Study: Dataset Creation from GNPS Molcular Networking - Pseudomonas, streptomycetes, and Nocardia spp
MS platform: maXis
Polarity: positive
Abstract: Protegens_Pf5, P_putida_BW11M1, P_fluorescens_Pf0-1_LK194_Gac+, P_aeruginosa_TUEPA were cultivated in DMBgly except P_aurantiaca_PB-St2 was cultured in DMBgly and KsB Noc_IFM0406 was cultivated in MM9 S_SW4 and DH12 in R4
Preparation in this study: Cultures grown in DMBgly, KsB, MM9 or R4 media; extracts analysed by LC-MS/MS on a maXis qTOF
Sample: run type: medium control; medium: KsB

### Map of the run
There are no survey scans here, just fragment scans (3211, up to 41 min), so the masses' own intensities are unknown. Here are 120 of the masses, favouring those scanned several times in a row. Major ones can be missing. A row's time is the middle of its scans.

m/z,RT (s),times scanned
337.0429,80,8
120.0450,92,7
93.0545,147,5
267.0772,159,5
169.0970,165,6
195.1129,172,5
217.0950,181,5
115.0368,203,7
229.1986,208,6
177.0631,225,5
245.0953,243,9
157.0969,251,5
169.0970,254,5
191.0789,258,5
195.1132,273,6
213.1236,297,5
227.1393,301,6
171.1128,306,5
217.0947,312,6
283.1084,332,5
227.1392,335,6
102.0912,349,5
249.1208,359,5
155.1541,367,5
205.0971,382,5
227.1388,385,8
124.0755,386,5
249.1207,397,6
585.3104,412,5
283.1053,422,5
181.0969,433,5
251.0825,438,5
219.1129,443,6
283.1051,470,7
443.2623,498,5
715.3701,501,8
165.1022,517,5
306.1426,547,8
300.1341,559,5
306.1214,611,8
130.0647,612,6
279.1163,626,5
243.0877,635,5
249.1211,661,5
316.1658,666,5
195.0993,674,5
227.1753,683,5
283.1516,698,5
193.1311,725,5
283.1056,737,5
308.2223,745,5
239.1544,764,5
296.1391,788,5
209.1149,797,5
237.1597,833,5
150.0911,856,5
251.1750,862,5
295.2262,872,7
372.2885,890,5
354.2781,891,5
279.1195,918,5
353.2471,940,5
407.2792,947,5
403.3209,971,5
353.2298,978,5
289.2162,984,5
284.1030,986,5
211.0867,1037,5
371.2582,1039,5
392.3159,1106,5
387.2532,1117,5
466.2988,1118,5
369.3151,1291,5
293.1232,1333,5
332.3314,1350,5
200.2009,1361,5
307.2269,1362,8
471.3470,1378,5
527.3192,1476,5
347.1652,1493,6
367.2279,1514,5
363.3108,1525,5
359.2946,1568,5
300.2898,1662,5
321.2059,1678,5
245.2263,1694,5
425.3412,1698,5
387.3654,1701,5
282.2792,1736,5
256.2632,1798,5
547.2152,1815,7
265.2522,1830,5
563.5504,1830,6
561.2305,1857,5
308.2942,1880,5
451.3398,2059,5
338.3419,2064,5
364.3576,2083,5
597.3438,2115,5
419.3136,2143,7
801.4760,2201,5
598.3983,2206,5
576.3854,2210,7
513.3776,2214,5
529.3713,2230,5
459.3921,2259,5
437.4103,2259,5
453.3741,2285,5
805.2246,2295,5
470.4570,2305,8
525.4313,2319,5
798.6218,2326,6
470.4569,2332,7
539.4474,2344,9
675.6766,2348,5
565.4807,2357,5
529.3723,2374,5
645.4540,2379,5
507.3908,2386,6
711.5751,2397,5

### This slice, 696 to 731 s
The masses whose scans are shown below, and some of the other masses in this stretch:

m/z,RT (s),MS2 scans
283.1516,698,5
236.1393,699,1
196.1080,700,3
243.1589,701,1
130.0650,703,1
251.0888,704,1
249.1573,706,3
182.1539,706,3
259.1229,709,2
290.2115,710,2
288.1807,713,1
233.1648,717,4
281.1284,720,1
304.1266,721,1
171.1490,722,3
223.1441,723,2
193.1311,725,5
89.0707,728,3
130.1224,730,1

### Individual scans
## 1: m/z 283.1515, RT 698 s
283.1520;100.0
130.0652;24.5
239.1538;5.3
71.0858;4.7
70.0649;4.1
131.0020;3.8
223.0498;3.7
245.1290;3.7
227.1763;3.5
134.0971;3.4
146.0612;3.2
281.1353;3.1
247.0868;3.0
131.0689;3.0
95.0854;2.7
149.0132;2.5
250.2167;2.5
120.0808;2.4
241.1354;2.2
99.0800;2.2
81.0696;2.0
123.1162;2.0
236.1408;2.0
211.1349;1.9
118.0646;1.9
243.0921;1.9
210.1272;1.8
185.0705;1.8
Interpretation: Small ions: 130.0652 C9H8N+, 120.0808 C8H10N+, 95.0854 C7H11+, 71.0858 C5H11+, 70.0649 C4H8N+. Possible markers: 130.0652 (indole methylene), 70.0649 (proline immonium). Formula: undetermined. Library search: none.

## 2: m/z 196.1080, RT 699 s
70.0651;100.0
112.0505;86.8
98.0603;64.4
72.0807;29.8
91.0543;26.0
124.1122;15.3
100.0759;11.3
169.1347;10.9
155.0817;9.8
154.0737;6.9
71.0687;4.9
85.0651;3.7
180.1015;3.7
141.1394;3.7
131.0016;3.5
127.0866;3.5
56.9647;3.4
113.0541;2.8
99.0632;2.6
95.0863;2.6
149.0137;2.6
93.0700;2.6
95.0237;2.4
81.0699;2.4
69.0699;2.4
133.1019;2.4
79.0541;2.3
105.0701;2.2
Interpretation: Likely formula C9H13N3O2 ([M+H]+, ion C9H14N3O2+). Confidence 0.92.
Possible structures for C9H13N3O2 [M+H]+ (probability):
- 4-amino-1-(5-methyloxolan-2-yl)pyrimidin-2-one, CC1CCC(n2ccc(N)nc2=O)O1 (0.35)
- 4-amino-1-(oxan-2-yl)pyrimidin-2-one, Nc1ccn(C2CCCCO2)c(=O)n1 (0.16)
- not listed (0.49)

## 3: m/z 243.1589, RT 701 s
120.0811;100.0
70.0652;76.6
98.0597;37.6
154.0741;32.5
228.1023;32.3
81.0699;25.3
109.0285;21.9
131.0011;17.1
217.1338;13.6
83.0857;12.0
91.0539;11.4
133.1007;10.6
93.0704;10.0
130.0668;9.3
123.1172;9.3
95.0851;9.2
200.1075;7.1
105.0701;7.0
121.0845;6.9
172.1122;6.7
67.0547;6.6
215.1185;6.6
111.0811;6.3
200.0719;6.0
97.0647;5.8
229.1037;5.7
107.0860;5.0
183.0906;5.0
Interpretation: Small ions: 120.0811 C8H10N+, 93.0704 C7H9+, 83.0857 C6H11+, 81.0699 C6H9+, 70.0652 C4H8N+. Possible markers: 120.0811 (phenylalanine immonium), 70.0652 (proline immonium). Formula: undetermined. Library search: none.

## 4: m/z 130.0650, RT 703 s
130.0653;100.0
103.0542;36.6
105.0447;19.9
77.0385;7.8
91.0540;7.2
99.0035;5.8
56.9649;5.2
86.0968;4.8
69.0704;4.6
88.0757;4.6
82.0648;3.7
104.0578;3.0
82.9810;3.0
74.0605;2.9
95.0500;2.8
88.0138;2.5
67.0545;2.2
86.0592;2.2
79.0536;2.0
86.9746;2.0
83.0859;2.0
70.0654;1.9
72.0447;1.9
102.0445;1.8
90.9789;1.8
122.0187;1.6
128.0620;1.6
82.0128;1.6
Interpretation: Assigned ions: 103.0542 C8H7+, 91.0540 C7H7+, 77.0385 C6H5+. Ion formula C9H8N+; adduct and structure open. Confidence 1.00.

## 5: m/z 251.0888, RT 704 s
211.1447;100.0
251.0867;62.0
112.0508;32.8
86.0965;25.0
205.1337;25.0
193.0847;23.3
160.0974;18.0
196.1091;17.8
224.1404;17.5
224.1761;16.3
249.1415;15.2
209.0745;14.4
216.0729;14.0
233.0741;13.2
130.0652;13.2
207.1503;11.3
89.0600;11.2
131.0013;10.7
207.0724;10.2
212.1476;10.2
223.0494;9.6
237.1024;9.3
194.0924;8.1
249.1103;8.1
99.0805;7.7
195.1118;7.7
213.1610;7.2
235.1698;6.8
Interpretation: Small ions: 130.0652 C9H8N+, 112.0508 C4H6N3O+, 89.0600 C4H9O2+, 86.0965 C5H12N+. Possible markers: 86.0965 (leucine or isoleucine immonium). Formula: undetermined. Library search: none.

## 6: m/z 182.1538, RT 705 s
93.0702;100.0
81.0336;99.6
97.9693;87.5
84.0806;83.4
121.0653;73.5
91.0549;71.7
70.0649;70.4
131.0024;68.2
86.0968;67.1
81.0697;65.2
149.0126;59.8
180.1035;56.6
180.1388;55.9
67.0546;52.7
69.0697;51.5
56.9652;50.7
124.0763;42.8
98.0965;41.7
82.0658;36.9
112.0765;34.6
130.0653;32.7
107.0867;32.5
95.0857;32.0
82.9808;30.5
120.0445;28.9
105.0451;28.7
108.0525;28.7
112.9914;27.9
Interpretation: Best ion formula, uncertain: C11H20NO+. Confidence 0.80.

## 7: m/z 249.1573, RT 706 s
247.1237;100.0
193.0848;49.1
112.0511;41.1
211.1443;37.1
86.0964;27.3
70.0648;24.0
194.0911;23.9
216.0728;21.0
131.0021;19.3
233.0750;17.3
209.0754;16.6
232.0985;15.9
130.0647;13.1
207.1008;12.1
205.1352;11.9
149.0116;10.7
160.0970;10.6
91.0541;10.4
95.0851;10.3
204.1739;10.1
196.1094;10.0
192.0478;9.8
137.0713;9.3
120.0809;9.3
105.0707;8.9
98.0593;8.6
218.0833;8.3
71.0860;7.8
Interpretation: Ion formula C12H22N2NaO2+; adduct and structure open. Another ion of the same compound would help confirm this. Some main peaks are unassigned, so the spectrum may be mixed.

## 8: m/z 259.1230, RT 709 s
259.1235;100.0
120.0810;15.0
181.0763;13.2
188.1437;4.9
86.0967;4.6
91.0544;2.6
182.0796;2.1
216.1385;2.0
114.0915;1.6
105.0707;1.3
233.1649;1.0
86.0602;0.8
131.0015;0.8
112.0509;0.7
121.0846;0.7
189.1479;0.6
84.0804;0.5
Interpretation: Assigned product ions: 181.0763 C12H9N2+, 120.0810 C8H10N+, 105.0707 C8H9+, 91.0544 C7H7+. Likely formula C18H14N2 ([M+H]+, ion C18H15N2+). Confidence 0.97.
Possible structures for C18H14N2 [M+H]+ (probability):
- 1-benzyl-9H-pyrido[3,4-b]indole, c1ccc(Cc2nccc3c2[nH]c2ccccc23)cc1 (0.15)
- Marinoquinoline C, c1ccc(Cc2nc3ccccc3c3cc[nH]c23)cc1 (0.09)
- not listed (0.76)

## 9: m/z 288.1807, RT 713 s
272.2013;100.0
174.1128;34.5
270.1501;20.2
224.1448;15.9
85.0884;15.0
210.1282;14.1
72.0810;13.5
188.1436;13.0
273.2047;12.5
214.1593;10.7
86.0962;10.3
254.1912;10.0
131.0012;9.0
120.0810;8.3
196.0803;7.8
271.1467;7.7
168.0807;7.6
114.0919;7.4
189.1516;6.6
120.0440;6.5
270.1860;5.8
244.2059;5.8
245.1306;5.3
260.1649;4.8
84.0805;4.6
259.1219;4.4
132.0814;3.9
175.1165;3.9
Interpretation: Best ion formula, uncertain: C14H26NO5+. This spectrum alone may not be enough to confirm it. Some main peaks are unassigned, so the spectrum may be mixed.

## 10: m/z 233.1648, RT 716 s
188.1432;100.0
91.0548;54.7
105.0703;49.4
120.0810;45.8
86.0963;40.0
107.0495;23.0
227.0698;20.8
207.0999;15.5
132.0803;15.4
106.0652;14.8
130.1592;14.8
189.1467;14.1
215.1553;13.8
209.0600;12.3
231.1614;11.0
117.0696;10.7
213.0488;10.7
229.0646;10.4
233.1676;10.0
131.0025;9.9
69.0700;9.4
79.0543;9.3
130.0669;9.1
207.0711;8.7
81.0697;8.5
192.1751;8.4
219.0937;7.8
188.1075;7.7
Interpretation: Best ion formula, uncertain: C14H21N2O+. Confidence 0.53.

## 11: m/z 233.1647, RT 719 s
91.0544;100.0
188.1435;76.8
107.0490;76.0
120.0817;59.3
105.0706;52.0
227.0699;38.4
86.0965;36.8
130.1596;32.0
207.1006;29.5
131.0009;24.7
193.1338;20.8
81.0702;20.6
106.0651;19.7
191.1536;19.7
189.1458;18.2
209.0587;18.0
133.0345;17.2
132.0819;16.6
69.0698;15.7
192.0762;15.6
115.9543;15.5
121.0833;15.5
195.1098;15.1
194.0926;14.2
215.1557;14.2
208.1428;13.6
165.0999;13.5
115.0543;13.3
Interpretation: Losses from the precursor: H2O to 215.1557, C2H2O to 191.1536, CH3NO to 188.1435. Fragment formulas: 188.1435 C13H18N+, 91.0544 C7H7+. Best ion formula, uncertain: C14H21N2O+. Confidence 0.53.

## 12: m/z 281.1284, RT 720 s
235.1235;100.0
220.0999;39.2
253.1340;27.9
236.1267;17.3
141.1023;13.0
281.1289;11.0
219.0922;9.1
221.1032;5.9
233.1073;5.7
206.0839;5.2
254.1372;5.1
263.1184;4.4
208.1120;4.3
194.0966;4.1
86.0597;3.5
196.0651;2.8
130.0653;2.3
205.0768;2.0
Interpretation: Likely formula C17H16N2O2 ([M+H]+, ion C17H17N2O2+). Confidence 0.97.

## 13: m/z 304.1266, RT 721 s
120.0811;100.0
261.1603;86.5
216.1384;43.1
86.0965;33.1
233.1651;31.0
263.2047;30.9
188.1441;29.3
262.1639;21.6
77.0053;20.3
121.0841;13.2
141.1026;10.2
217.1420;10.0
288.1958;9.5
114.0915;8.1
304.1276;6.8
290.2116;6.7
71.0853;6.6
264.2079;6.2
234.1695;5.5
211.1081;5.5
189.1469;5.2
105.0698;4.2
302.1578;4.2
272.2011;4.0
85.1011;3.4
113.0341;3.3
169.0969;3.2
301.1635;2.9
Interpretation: Small ions: 141.1026 C7H13N2O+, 120.0811 C8H10N+, 114.0915 C6H12NO+, 86.0965 C5H12N+, 71.0853 C5H11+. Possible markers: 120.0811 (phenylalanine immonium), 86.0965 (leucine or isoleucine immonium). Formula: undetermined. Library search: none.

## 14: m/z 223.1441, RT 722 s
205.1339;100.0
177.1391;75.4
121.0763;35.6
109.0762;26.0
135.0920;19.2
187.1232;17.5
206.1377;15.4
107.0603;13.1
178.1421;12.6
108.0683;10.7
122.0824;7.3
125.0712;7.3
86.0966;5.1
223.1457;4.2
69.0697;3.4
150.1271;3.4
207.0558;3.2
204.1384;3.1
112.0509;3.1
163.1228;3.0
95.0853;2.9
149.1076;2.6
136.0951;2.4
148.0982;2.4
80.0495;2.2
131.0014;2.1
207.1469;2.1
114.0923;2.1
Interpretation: Fragments: 205.1339 C12H17N2O+, 187.1232 C12H15N2+, 177.1391 C11H17N2+, 135.0920 C8H11N2+, 121.0763 C7H9N2+, 109.0762 C6H9N2+. Best ion formula, uncertain: C12H19N2O2+. Confidence 0.66.

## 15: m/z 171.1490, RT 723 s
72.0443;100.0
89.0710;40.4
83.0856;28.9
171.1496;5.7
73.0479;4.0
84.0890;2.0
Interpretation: Assigned ions: 89.0710 C3H9N2O+, 83.0856 C6H11+, 72.0443 C3H6NO+. Likely formula C9H18N2O ([M+H]+, ion C9H19N2O+). Confidence 0.89.
Possible structures for C9H18N2O [M+H]+ (probability):
- 3-Cyclohexyl-1,1-dimethylurea, CN(C)C(=O)NC1CCCCC1 (0.28)
- not listed (0.72)

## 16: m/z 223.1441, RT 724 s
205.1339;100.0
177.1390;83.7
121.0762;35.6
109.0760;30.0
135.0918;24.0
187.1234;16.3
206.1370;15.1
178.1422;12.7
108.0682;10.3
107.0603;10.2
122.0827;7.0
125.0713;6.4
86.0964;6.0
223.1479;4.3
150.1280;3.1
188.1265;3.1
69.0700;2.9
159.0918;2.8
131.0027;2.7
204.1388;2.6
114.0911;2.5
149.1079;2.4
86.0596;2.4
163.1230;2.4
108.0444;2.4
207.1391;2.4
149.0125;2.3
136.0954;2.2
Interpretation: Fragments: 205.1339 C12H17N2O+, 177.1390 C11H17N2+. Best ion formula, uncertain: C12H19N2O2+. Confidence 0.66.

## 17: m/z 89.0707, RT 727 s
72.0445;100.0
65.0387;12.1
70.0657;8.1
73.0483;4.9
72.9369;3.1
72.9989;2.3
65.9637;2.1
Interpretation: Likely formula C3H8N2O ([M+H]+, ion C3H9N2O+). Confidence 0.97.
Possible structures for C3H8N2O [M+H]+ (probability):
- 1,1-Dimethylurea, CN(C)C(N)=O (0.27)
- beta-alaninamide, NCCC(N)=O (0.05)
- not listed (0.68)

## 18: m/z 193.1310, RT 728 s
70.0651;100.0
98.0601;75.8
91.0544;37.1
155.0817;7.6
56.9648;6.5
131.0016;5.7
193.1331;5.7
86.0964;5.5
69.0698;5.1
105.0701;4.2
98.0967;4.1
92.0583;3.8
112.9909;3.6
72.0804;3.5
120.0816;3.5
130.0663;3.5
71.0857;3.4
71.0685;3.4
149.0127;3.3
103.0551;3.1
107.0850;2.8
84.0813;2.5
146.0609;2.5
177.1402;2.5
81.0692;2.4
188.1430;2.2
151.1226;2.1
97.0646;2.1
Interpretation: Elutes with scan 15, and the two masses fit one molecule, C9H18N2O, as [M+H]+ there and [M+Na]+ here. The ion is then C9H18N2NaO+.

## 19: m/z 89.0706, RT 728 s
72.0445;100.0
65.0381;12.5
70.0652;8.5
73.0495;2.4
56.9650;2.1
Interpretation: Likely formula C3H8N2O ([M+H]+, ion C3H9N2O+). Confidence 0.97.
Possible structures for C3H8N2O [M+H]+ (probability):
- 1,1-Dimethylurea, CN(C)C(N)=O (0.45)
- beta-alaninamide, NCCC(N)=O (0.05)
- not listed (0.50)

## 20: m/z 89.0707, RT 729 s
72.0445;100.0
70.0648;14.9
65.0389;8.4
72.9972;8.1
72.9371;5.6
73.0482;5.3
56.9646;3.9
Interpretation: Likely formula C3H8N2O ([M+H]+, ion C3H9N2O+). Confidence 0.97.
Possible structures for C3H8N2O [M+H]+ (probability):
- 1,1-Dimethylurea, CN(C)C(N)=O (0.45)
- beta-alaninamide, NCCC(N)=O (0.05)
- not listed (0.50)

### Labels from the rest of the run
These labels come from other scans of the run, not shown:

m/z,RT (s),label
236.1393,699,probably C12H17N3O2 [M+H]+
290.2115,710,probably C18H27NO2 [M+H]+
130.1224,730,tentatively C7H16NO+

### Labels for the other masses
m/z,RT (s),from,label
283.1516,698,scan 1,unknown
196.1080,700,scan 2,probably C9H13N3O2 [M+H]+
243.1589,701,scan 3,unknown
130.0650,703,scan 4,C9H8N+
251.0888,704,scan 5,unknown
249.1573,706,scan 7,probably C12H22N2NaO2+ (the spectrum may be mixed)
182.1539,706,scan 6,tentatively C11H20NO+
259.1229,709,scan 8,probably C18H14N2 [M+H]+
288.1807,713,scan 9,tentatively C14H26NO5+ (the spectrum may be mixed)
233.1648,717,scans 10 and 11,tentatively C14H21N2O+
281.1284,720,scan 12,probably C17H16N2O2 [M+H]+
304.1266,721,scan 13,unknown
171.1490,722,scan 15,probably C9H18N2O [M+H]+
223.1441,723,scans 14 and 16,tentatively C12H19N2O2+
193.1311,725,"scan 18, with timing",probably [M+Na]+ of the molecule that gives 171.1490 (C9H18N2O)
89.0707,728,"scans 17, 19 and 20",probably C3H8N2O [M+H]+

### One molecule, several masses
- At 722 s, 2 masses probably come from one molecule, C9H18N2O: 171.1490 [M+H]+ and 193.1311 [M+Na]+.